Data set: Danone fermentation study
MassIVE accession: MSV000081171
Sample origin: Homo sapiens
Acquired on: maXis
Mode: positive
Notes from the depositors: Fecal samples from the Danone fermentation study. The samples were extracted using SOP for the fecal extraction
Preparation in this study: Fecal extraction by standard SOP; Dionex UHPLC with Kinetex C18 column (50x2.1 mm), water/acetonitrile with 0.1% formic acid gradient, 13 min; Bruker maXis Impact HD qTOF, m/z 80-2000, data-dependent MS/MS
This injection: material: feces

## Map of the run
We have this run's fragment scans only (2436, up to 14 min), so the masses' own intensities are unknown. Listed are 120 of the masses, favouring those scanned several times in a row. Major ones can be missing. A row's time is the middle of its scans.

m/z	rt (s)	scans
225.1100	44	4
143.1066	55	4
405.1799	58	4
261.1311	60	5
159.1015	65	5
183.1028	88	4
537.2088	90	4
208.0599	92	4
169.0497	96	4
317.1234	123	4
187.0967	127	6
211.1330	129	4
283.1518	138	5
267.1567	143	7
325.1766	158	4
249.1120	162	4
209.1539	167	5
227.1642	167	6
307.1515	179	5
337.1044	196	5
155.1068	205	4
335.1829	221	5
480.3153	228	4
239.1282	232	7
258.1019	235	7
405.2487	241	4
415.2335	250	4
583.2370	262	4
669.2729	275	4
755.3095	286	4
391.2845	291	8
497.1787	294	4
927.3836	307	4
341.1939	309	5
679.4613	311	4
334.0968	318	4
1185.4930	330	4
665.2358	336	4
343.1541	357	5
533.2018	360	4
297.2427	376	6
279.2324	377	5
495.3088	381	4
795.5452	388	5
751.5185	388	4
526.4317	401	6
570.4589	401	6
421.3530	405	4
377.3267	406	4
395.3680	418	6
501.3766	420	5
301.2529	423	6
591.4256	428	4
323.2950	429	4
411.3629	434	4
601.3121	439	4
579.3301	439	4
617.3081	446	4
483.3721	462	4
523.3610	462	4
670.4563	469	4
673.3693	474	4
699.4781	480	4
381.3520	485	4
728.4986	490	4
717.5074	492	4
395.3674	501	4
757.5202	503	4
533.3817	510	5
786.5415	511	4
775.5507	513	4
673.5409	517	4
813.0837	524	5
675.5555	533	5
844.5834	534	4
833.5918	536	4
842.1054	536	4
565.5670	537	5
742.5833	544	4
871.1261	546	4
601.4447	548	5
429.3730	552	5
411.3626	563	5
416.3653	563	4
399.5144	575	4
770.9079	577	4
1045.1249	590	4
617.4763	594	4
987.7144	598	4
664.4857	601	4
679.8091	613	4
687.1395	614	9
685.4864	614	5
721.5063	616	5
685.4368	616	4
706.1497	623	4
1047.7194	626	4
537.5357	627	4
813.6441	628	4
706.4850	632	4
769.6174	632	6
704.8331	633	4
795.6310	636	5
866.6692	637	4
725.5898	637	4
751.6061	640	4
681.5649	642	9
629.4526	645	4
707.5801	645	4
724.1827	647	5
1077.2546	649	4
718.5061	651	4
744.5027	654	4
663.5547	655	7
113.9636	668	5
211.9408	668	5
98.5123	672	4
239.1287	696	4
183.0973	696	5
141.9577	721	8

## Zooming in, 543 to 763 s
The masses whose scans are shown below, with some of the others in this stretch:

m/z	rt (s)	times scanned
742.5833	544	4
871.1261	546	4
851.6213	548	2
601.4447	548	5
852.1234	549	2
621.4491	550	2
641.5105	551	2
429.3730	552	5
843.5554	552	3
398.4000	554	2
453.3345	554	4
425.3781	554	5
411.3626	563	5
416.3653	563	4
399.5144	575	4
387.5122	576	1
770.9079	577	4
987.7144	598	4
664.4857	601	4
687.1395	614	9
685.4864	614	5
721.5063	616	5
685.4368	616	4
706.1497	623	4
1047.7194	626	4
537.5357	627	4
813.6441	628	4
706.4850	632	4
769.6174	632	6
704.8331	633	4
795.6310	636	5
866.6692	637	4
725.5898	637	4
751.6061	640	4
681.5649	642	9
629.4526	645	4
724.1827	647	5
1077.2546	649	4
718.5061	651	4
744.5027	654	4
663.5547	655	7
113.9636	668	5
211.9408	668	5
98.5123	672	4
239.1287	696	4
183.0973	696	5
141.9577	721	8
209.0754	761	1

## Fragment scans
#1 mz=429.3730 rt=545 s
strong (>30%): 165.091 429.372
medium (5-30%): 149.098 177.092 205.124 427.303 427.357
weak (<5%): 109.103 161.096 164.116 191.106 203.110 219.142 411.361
Ion formula C29H49O2+; adduct and structure open.

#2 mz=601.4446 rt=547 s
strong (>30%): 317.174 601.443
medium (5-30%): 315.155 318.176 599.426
Tentative composition C37H61O6+. A better scan would help confirm this.

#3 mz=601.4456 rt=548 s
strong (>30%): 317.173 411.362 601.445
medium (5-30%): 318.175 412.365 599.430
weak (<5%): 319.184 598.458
Tentative composition C37H61O6+. A better scan would help confirm this.

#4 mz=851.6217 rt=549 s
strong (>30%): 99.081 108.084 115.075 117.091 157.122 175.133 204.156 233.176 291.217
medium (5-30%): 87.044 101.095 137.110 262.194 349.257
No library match. Formula: undetermined. Low-mass fragments fit 117.091 C6H13O2+, 115.075 C6H11O2+, 99.081 C6H11O+, 87.044 C4H7O2+.

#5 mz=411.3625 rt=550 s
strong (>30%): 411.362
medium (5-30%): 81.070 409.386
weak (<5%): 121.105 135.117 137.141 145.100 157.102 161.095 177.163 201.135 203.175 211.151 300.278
Tentative composition C29H47O+.

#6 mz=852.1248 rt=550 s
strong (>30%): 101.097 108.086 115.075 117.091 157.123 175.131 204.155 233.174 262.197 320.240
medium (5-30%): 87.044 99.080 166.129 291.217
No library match. Formula: undetermined. Low-mass fragments fit 157.123 C9H17O2+, 117.091 C6H13O2+, 87.044 C4H7O2+.

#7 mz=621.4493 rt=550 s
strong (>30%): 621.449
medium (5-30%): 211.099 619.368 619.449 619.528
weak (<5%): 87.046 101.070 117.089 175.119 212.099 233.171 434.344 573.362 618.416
Tentative composition C38H62NaO5+. This ion alone may not settle the call.

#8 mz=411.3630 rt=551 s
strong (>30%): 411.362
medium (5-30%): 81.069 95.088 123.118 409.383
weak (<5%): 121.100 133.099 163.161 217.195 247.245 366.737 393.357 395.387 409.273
Ion formula C29H47O+; adduct and structure open. A better scan would help confirm this.

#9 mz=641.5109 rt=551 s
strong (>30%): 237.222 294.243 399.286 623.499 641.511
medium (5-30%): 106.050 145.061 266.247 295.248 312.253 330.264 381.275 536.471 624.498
Ion C36H69N2O7+, likely [M+H]+ of C36H68N2O7; structure open.
Assigned peaks:
641.511 = precursor
623.499 = C36H67N2O6+ (loss of H2O)
399.286 = C21H39N2O5+
381.275 = C21H37N2O4+
330.264 = C18H36NO4+
312.253 = C18H34NO3+
294.243 = C18H32NO2+
237.222 = C16H29O+
145.061 = C5H9N2O3+
106.050 = C3H8NO3+
Chance of each structure for C36H68N2O7 [M+H]+:
Topostin D (D640), CCCCCCCCCCCCCC(CC(=O)NCC(=O)NC(CO)C(=O)O)OC(=O)CCCCCCCCCCCC(C)C (14%)
CC(C)CCCCCCCCCCCC(=O)OC(CCCCCCCCCCC(C)C)CC(=O)NCC(=O)NC(CO)C(=O)O (14%)
NAGlySer 15:0/16:0, CCCCCCCCCCCCCCC(=O)OC(CCCCCCCC)CCCCCCC(=O)NCC(=O)NC(CO)C(=O)O (4%)
other (68%)

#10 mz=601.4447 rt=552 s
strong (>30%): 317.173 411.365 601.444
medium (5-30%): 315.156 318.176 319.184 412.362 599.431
Tentative composition C37H61O6+. A better scan would help confirm this.

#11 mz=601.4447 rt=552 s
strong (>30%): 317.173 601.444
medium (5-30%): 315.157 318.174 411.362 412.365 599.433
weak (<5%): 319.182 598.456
Tentative composition C37H61O6+. A better scan would help confirm this.

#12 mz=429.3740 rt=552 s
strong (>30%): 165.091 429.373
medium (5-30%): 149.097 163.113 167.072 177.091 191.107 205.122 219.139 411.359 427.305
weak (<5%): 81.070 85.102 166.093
Ion C29H49O2+, likely [M+H]+ of C29H48O2; structure open. Class: Prenol lipids.
Assigned peaks:
429.373 = precursor
205.122 = C13H17O2+
191.107 = C12H15O2+
177.091 = C11H13O2+
165.091 = C10H13O2+
149.097 = C10H13O+
85.102 = C6H13+
81.070 = C6H9+
Chance of each structure for C29H48O2 [M+H]+:
Cc1c(C)c2c(c(C)c1O)CCC(C)(C=CCC(C)CCCC(C)CCCC(C)C)O2 (25%)
Cc1c(C)c2c(c(C)c1O)CCC(C)(CCCC(C)CCCC(C)CCC1CC1C)O2 (4%)
C=C(C)C(CCC(C)CCCC(C)C)CCC1(C)CCc2c(C)c(O)c(C)c(C)c2O1 (3%)
other (68%)

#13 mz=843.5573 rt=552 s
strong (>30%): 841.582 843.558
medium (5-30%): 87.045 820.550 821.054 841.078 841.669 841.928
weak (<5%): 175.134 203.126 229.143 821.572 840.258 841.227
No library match. Formula: undetermined.

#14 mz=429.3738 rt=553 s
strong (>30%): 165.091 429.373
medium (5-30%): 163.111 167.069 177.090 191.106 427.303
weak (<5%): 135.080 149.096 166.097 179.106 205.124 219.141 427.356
Ion formula C29H49O2+; adduct and structure open. A better scan would help confirm this.
Assigned peaks:
429.373 = precursor
191.106 = C12H15O2+
179.106 = C11H15O2+
165.091 = C10H13O2+
163.111 = C11H15O+
149.096 = C10H13O+
135.080 = C9H11O+

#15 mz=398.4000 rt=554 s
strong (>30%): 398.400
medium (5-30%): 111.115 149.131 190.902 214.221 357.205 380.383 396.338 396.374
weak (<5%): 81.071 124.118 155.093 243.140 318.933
Ion formula C25H52NO2+; adduct and structure open. A better scan would help confirm this.

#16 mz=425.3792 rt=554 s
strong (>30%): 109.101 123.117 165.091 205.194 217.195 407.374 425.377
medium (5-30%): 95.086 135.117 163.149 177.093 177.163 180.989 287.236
Tentative composition C30H49O+.

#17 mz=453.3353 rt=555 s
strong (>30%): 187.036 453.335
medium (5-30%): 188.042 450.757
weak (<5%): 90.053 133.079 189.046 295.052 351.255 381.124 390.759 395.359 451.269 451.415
Tentative composition C30H45O3+. A better scan would help confirm this.

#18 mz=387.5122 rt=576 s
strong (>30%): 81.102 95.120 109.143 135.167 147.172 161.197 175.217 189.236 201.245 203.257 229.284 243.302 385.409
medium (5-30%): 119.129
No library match. Formula: undetermined. Low-mass fragments fit 119.129 C4H15N4+.

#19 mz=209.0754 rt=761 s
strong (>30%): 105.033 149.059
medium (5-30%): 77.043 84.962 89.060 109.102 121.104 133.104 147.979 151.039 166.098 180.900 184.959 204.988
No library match. Formula: undetermined. Low-mass fragments fit 109.102 C8H13+.

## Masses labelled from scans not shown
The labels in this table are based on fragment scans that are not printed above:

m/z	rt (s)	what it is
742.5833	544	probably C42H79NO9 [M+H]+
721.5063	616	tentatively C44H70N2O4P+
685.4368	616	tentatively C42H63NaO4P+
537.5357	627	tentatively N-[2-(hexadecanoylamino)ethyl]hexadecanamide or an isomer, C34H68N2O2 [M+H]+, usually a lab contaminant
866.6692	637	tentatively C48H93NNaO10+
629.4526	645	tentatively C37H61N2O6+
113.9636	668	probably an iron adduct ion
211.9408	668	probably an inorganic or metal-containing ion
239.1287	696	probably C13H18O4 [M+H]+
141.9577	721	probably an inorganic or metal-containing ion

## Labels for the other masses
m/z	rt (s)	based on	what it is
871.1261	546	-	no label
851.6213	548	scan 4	no label
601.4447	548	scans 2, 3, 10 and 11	tentatively C37H61O6+
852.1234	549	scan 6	no label
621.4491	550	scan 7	tentatively C38H62NaO5+
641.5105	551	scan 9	probably C36H68N2O7 [M+H]+
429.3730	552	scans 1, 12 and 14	probably C29H48O2 [M+H]+
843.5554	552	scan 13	no label
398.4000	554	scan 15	probably C25H52NO2+
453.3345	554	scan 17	tentatively C30H45O3+
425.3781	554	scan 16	tentatively C30H49O+
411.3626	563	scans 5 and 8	tentatively C29H47O+
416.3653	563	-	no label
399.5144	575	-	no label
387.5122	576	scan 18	no label
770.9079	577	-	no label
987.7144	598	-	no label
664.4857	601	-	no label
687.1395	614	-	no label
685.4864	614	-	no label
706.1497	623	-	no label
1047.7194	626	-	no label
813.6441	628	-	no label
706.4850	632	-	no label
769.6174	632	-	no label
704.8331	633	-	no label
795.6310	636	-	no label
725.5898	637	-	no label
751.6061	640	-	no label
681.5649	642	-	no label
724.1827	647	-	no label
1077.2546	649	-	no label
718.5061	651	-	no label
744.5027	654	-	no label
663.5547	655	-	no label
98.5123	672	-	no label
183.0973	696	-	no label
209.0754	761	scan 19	no label